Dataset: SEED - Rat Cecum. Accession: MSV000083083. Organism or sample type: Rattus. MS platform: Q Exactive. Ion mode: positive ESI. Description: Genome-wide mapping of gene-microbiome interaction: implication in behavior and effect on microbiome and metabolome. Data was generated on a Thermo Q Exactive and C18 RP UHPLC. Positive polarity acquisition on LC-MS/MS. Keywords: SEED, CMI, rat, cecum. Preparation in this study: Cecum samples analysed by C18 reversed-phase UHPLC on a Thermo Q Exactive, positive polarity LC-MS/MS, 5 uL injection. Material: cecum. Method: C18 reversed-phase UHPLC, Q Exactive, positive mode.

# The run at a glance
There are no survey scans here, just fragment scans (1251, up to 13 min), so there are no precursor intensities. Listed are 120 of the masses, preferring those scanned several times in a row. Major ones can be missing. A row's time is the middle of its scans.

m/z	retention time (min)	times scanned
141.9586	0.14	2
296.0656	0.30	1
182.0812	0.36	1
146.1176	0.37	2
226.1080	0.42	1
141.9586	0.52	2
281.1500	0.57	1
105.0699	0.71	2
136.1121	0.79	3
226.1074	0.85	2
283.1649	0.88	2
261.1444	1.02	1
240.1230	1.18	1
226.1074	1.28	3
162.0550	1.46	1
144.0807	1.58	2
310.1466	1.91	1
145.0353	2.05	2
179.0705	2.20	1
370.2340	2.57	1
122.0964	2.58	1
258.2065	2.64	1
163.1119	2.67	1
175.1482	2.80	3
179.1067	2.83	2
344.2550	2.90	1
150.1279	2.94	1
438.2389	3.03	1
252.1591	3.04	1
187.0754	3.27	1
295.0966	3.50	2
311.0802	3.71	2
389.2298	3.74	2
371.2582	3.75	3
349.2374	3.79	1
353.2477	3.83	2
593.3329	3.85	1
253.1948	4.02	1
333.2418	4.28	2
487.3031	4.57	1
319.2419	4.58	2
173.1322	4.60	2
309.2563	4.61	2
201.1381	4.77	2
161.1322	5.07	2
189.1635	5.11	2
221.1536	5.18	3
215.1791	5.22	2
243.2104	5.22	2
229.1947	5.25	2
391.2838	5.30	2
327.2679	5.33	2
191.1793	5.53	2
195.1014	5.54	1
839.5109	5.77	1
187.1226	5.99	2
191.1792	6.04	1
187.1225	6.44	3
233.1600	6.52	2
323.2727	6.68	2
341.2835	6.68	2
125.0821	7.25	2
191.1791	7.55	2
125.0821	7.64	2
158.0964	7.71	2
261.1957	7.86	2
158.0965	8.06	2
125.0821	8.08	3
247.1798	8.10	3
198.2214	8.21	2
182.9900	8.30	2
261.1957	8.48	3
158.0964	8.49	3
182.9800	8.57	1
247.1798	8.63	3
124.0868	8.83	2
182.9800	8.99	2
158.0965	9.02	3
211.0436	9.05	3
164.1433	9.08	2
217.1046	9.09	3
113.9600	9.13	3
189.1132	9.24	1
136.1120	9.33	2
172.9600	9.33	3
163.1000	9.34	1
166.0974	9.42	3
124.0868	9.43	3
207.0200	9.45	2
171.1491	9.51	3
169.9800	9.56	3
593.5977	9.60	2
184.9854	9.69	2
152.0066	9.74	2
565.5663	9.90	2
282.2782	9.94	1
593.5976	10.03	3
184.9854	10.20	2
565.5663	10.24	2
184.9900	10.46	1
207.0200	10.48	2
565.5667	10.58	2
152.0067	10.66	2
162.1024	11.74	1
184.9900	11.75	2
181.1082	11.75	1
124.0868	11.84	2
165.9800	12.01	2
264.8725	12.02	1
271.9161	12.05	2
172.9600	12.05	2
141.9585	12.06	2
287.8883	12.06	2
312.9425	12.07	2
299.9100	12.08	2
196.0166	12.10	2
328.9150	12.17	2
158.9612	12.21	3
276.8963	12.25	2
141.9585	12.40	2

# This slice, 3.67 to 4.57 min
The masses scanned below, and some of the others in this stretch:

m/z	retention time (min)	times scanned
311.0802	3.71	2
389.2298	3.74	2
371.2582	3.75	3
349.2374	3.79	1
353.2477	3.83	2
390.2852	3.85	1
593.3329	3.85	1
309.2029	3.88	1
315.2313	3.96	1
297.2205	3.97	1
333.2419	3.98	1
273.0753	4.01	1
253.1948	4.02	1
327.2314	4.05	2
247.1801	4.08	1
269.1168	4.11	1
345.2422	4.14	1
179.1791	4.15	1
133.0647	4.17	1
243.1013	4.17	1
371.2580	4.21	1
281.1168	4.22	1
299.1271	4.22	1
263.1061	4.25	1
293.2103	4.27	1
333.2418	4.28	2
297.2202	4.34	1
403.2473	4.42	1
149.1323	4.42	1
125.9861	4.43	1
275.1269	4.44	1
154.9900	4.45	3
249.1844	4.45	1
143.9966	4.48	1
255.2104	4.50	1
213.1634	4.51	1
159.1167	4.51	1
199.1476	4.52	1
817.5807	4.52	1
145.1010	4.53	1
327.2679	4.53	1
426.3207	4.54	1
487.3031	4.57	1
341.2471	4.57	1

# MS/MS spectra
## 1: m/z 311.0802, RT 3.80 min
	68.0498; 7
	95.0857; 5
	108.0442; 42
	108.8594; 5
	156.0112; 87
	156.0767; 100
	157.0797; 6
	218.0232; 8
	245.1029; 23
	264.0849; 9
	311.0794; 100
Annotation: [M+H]+ of Sulfadimethoxine (C12H14N4O4S); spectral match. COc1cc(NS(=O)(=O)c2ccc(N)cc2)nc(OC)n1.
Peak formulas, by exact mass: 108.0442 C6H6NO+ | 156.0112 C6H6NO2S+ from *S(=O)(=O)c1ccc(N)cc1 | 156.0767 C6H10N3O2+ from *Nc1cc(OC)nc(OC)n1 | 218.0232 C6H8N3O4S+ from *S(=O)(=O)Nc1cc(OC)nc(OC)n1 | 245.1029 C12H13N4O2+ (loss of H2O2S) | 311.0794 precursor

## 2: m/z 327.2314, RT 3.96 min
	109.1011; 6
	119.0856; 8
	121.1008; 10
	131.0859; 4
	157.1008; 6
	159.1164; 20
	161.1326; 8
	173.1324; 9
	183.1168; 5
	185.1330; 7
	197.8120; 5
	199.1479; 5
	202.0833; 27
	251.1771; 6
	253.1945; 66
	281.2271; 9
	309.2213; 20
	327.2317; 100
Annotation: Composition C22H31O2+; not identified further. (p = 0.99).
Peak formulas, by exact mass: 109.1011 C8H13+ | 119.0856 C9H11+ | 121.1008 C9H13+ | 131.0859 C10H11+ | 157.1008 C12H13+ | 159.1164 C12H15+ | 161.1326 C12H17+ | 173.1324 C13H17+ | 183.1168 C14H15+ | 185.1330 C14H17+ | 199.1479 C15H19+ | 253.1945 C19H25+ (loss of C3H6O2) | 281.2271 C21H29+ (loss of CH2O2) | 309.2213 C22H29O+ (loss of H2O) | 327.2317 precursor

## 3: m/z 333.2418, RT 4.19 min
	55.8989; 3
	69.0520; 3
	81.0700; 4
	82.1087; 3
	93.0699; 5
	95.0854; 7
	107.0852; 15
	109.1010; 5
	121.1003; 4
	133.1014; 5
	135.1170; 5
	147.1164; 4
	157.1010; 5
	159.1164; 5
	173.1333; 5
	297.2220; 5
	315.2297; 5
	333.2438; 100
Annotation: Composition C21H33O3+; not identified further. (p = 1.00).
Peak formulas, by exact mass: 81.0700 C6H9+ | 93.0699 C7H9+ | 95.0854 C7H11+ | 107.0852 C8H11+ | 109.1010 C8H13+ | 121.1003 C9H13+ | 133.1014 C10H13+ | 135.1170 C10H15+ | 147.1164 C11H15+ | 157.1010 C12H13+ | 159.1164 C12H15+ | 173.1333 C13H17+ | 297.2220 C21H29O+ (loss of 2 H2O) | 333.2438 precursor

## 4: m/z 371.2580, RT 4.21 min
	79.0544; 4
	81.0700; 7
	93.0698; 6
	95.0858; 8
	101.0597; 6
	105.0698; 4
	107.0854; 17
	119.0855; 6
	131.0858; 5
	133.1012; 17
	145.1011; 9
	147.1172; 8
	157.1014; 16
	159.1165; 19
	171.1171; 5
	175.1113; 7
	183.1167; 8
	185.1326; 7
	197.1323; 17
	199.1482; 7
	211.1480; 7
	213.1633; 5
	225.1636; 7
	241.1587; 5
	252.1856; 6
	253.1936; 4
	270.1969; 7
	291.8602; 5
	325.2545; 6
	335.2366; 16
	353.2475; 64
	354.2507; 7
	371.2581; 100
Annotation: Composition C24H35O3+; not identified further. (p = 1.00). Class: Steroids and steroid derivatives.
Peak formulas, by exact mass: 79.0544 C6H7+ | 81.0700 C6H9+ | 93.0698 C7H9+ | 95.0858 C7H11+ | 101.0597 C5H9O2+ | 105.0698 C8H9+ | 107.0854 C8H11+ | 119.0855 C9H11+ | 131.0858 C10H11+ | 133.1012 C10H13+ | 145.1011 C11H13+ | 147.1172 C11H15+ | 157.1014 C12H13+ | 159.1165 C12H15+ | 171.1171 C13H15+ | 175.1113 C12H15O+ | 183.1167 C14H15+ | 185.1326 C14H17+ | 197.1323 C15H17+ | 199.1482 C15H19+ | 211.1480 C16H19+ | 213.1633 C16H21+ | 225.1636 C17H21+ | 241.1587 C17H21O+ | 270.1969 C19H26O+• | 335.2366 C24H31O+ (loss of 2 H2O) | 353.2475 C24H33O2+ (loss of H2O) | 371.2581 precursor

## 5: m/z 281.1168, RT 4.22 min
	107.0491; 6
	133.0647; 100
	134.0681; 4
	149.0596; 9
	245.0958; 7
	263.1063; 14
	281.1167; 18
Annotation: Composition C18H17O3+; not identified further. (p = 0.98).
Peak formulas, by exact mass: 107.0491 C7H7O+ | 133.0647 C9H9O+ | 149.0596 C9H9O2+ | 245.0958 C18H13O+ (loss of 2 H2O) | 263.1063 C18H15O2+ (loss of H2O) | 281.1167 precursor

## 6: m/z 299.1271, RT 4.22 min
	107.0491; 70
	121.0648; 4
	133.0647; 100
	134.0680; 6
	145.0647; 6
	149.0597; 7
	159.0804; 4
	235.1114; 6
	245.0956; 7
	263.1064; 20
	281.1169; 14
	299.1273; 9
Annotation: Enterolactone, C18H18O4, [M+H]+, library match (level 2). SMILES O=C1OCC(Cc2cccc(O)c2)C1Cc1cccc(O)c1.
Peak formulas, by exact mass: 107.0491 C7H7O+ from *Cc1cccc(O)c1 | 121.0648 C8H9O+ | 133.0647 C9H9O+ | 145.0647 C10H9O+ | 149.0597 C9H9O2+ | 159.0804 C11H11O+ | 235.1114 C17H15O+ (loss of CH2O2 + H2O) | 245.0956 C18H13O+ (loss of 3 H2O) | 263.1064 C18H15O2+ (loss of 2 H2O) | 281.1169 C18H17O3+ (loss of H2O) | 299.1273 precursor

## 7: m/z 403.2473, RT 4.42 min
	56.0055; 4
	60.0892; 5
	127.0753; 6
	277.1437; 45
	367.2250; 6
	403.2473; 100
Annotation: Best ion formula, uncertain: C24H35O5+. (p = 0.80).
Structure candidates for C24H34O5 [M+H]+, most likely first: Lucidone A, CC(=O)C1CC(=O)C2(C)C3=C(C(=O)CC12C)C1(C)CCC(O)C(C)(C)C1CC3O 0.13 | CC(CCC(=O)O)C1CCC2C3CCC4CC(=O)C(=O)C(=O)C4(C)C3CCC12C 0.05 | C=C(C)C1CCC(C)(O)C1C1=C(O)C(=C(O)C(C)C)C(=O)C(CC=C(C)C)C1=O 0.03 | not listed 0.79
Peak formulas, by exact mass: 127.0753 C7H11O2+ | 277.1437 C16H21O4+ | 403.2473 precursor

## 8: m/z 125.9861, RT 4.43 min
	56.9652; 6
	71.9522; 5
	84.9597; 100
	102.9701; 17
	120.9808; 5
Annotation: Probably not a sample metabolite as such: calcium adduct ion, CaC3H4NO2+. (p = 0.65)

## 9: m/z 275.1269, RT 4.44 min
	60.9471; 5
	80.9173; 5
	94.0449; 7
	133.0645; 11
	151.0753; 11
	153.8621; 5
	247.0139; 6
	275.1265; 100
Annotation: Best ion formula, uncertain: C16H19O4+.

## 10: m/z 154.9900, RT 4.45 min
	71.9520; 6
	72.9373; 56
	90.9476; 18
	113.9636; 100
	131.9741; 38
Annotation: Likely inorganic or metal-containing ion. (p = 0.80)

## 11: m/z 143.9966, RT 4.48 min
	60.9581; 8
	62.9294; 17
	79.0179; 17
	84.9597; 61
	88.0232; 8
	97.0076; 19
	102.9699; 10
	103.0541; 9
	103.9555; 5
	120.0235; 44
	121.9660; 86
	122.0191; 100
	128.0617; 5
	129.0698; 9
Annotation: Likely inorganic or metal-containing ion. This scan alone may not settle the call. (p = 0.78)

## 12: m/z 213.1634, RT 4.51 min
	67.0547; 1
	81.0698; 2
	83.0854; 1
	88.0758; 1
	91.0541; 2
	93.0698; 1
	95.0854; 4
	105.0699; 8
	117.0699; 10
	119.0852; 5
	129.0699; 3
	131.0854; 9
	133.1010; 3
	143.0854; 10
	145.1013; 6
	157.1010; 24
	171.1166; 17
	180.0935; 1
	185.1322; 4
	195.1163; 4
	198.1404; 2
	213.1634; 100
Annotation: Composition C16H21+; not identified further. (p = 1.00).
Structure candidates for C16H22O [M+H-H2O]+, most likely first: 1,4a-dimethyl-2,3,4,9,10,10a-hexahydrophenanthren-1-ol, CC1(O)CCCC2(C)c3ccccc3CCC12 0.13 | 1,1,4a-trimethyl-3,4,9,9a-tetrahydro-2H-fluoren-9-ol, CC1(C)CCCC2(C)c3ccccc3C(O)C12 0.07 | 2,4a-dimethyl-1,3,4,9,10,10a-hexahydrophenanthren-2-ol, CC1(O)CCC2(C)c3ccccc3CCC2C1 0.05 | not listed 0.75
Peak formulas, by exact mass: 67.0547 C5H7+ | 81.0698 C6H9+ | 83.0854 C6H11+ | 91.0541 C7H7+ | 93.0698 C7H9+ | 95.0854 C7H11+ | 105.0699 C8H9+ | 117.0699 C9H9+ (loss of C7H12) | 119.0852 C9H11+ (loss of C7H10) | 129.0699 C10H9+ (loss of C6H12) | 131.0854 C10H11+ (loss of C6H10) | 133.1010 C10H13+ (loss of C6H8) | 143.0854 C11H11+ (loss of C5H10) | 145.1013 C11H13+ (loss of C5H8) | 157.1010 C12H13+ (loss of C4H8) | 171.1166 C13H15+ (loss of C3H6) | 185.1322 C14H17+ (loss of C2H4) | 213.1634 precursor

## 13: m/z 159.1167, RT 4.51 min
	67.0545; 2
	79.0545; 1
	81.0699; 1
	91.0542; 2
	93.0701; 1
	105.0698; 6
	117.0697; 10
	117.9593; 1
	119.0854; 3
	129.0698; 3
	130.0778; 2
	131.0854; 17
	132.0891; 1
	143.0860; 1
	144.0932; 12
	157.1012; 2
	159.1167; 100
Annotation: Composition C12H15+; not identified further. (p = 1.00).
Peak formulas, by exact mass: 67.0545 C5H7+ (loss of C7H8) | 79.0545 C6H7+ (loss of C6H8) | 81.0699 C6H9+ (loss of C6H6) | 91.0542 C7H7+ (loss of C5H8) | 93.0701 C7H9+ (loss of C5H6) | 105.0698 C8H9+ (loss of C4H6) | 117.0697 C9H9+ (loss of C3H6) | 119.0854 C9H11+ (loss of C3H4) | 129.0698 C10H9+ (loss of C2H6) | 130.0778 C10H10+• | 131.0854 C10H11+ (loss of C2H4) | 143.0860 C11H11+ (loss of CH4) | 144.0932 C11H12+• | 159.1167 precursor

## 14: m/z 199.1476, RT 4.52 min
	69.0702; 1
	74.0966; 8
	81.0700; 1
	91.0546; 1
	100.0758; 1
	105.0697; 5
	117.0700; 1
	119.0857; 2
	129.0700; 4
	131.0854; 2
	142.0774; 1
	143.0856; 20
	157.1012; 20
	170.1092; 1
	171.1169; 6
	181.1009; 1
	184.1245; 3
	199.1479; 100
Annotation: Composition C15H19+; not identified further. (p = 1.00).
Peak formulas, by exact mass: 69.0702 C5H9+ | 81.0700 C6H9+ | 91.0546 C7H7+ | 105.0697 C8H9+ (loss of C7H10) | 117.0700 C9H9+ (loss of C6H10) | 119.0857 C9H11+ (loss of C6H8) | 129.0700 C10H9+ (loss of C5H10) | 131.0854 C10H11+ (loss of C5H8) | 143.0856 C11H11+ (loss of C4H8) | 157.1012 C12H13+ (loss of C3H6) | 171.1169 C13H15+ (loss of C2H4) | 184.1245 C14H16+• | 199.1479 precursor

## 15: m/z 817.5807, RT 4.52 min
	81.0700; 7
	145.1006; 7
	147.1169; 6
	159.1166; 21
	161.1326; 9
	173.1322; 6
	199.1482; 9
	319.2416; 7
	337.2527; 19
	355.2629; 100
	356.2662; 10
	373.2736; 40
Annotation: Composition C48H81O10+; not identified further. (p = 1.00).
Peak formulas, by exact mass: 81.0700 C6H9+ | 145.1006 C11H13+ | 147.1169 C11H15+ | 159.1166 C12H15+ | 161.1326 C12H17+ | 173.1322 C13H17+ | 199.1482 C15H19+ | 319.2416 C24H31+ | 337.2527 C24H33O+ | 355.2629 C24H35O2+ | 373.2736 C24H37O3+

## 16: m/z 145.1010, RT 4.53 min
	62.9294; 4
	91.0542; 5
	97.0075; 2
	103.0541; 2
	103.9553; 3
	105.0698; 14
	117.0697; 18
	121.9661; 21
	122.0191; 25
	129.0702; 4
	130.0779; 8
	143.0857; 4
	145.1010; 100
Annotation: Composition C11H13+; not identified further. This scan alone may not settle the call.

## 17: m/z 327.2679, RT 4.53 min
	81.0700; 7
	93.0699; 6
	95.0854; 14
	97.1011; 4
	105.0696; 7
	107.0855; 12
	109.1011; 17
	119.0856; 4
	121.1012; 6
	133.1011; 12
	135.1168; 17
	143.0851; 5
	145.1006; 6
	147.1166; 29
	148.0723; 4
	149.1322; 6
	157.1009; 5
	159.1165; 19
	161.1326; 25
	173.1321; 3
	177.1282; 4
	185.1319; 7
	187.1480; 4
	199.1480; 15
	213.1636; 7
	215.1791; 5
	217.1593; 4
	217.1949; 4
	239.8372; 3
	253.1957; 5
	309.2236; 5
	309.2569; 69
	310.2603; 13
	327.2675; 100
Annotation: Composition C23H35O+; not identified further. (p = 1.00).
Structure candidates for C23H34O [M+H]+, most likely first: C=C1C=CCC23CCC4C(CCC5CC(O)CCC54C)C2CCC13 0.07 | C#CC(C)C1CCC2C3CC=C4CC(O)CCC4(C)C3CCC12C 0.06 | CC1CC(O)CC2CCC3=C4CCC5CCCCC5C4=CCC3C12 0.03 | not listed 0.84
Peak formulas, by exact mass: 81.0700 C6H9+ | 93.0699 C7H9+ | 95.0854 C7H11+ | 97.1011 C7H13+ | 105.0696 C8H9+ | 107.0855 C8H11+ | 109.1011 C8H13+ | 119.0856 C9H11+ | 121.1012 C9H13+ | 133.1011 C10H13+ | 135.1168 C10H15+ | 143.0851 C11H11+ | 145.1006 C11H13+ | 147.1166 C11H15+ | 149.1322 C11H17+ | 157.1009 C12H13+ | 159.1165 C12H15+ | 161.1326 C12H17+ | 173.1321 C13H17+ | 177.1282 C12H17O+ | 185.1319 C14H17+ | 187.1480 C14H19+ | 199.1480 C15H19+ | 213.1636 C16H21+ | 215.1791 C16H23+ | 217.1593 C15H21O+ | 217.1949 C16H25+ | 253.1957 C19H25+ (loss of C4H10O) | 309.2569 C23H33+ (loss of H2O) | 327.2675 precursor

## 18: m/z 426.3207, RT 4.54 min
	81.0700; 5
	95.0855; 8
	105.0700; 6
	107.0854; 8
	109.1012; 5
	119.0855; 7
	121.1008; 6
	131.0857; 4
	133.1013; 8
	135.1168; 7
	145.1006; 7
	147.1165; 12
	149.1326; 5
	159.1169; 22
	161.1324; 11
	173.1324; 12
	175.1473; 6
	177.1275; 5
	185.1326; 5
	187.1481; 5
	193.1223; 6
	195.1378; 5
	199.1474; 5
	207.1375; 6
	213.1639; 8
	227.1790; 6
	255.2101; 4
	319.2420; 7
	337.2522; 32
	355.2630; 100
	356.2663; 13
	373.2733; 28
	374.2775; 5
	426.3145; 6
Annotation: [M+NH4]+ of C24H40O5, probably Muricholic acid, CC(CCC(=O)O)C1CCC2C3C(O)C(O)C4CC(O)CCC4(C)C3CCC12C. (p = 0.73).
Structure candidates for C24H40O5 [M+NH4]+, most likely first: Muricholic acid, CC(CCC(=O)O)C1CCC2C3C(O)C(O)C4CC(O)CCC4(C)C3CCC12C 0.73 | CC(CCC(=O)O)C1CCC2C3C(O)CC4CC(O)CCC4(C)C3C(O)CC12C 0.05 | not listed 0.22
Peak formulas, by exact mass: 81.0700 C6H9+ | 95.0855 C7H11+ | 105.0700 C8H9+ | 107.0854 C8H11+ | 109.1012 C8H13+ | 119.0855 C9H11+ | 121.1008 C9H13+ | 131.0857 C10H11+ | 133.1013 C10H13+ | 135.1168 C10H15+ | 145.1006 C11H13+ | 147.1165 C11H15+ | 149.1326 C11H17+ | 159.1169 C12H15+ | 161.1324 C12H17+ | 173.1324 C13H17+ | 175.1473 C13H19+ | 177.1275 C12H17O+ | 185.1326 C14H17+ | 187.1481 C14H19+ | 193.1223 C12H17O2+ | 195.1378 C12H19O2+ | 199.1474 C15H19+ | 207.1375 C13H19O2+ | 213.1639 C16H21+ | 227.1790 C17H23+ | 337.2522 C24H33O+ | 355.2630 C24H35O2+ | 373.2733 C24H37O3+ (loss of 2 H2O + NH3)

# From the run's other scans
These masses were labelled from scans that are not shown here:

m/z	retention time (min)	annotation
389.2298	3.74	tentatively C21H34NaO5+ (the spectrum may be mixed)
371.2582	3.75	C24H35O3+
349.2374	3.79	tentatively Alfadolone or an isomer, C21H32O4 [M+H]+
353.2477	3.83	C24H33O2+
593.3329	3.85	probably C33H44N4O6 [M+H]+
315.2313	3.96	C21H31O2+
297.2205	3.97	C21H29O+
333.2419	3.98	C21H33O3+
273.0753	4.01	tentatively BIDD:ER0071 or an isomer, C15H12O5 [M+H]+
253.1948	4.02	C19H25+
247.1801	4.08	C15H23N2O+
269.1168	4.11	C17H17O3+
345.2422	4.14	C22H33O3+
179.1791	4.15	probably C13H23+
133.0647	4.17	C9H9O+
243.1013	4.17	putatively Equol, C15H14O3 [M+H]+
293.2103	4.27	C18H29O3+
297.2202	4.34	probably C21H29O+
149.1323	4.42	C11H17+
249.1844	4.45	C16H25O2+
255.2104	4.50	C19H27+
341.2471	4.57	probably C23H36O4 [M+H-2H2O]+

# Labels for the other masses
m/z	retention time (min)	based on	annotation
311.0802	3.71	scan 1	putatively Sulfadimethoxine, C12H14N4O4S [M+H]+, often an added standard
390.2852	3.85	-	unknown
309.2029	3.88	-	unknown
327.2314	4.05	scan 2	C22H31O2+
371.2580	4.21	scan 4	C24H35O3+
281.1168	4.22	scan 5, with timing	probably [M+H-H2O]+ of the molecule that gives 299.1271 (putatively Enterolactone)
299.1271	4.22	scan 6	putatively Enterolactone, C18H18O4 [M+H]+
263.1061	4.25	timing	probably [M+H-2H2O]+ of the molecule that gives 299.1271 (putatively Enterolactone)
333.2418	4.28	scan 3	C21H33O3+
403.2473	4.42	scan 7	tentatively C24H35O5+
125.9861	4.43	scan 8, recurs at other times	probably a calcium adduct ion (perhaps background, or a peak's tail)
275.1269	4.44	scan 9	tentatively C16H19O4+
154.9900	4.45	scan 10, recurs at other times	probably an inorganic or metal-containing ion (perhaps background, or a peak's tail)
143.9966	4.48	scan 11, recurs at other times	probably an inorganic or metal-containing ion (perhaps background, or a peak's tail)
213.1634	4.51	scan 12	C16H21+
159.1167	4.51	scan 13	C12H15+
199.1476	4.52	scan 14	C15H19+
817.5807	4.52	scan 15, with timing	probably [2M+H]+ of the molecule that gives 426.3207 (likely Muricholic acid)
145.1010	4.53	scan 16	probably C11H13+
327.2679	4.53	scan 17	C23H35O+
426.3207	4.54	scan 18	likely Muricholic acid, C24H40O5 [M+NH4]+
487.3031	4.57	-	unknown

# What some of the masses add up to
- At 4.22 min, 3 masses probably come from one molecule, putatively Enterolactone (C18H18O4): 299.1271 [M+H]+, 281.1168 [M+H-H2O]+ and 263.1061 [M+H-2H2O]+.
- At 4.54 min, 2 masses probably come from one molecule, likely Muricholic acid (C24H40O5): 426.3207 [M+NH4]+ and 817.5807 [2M+H]+.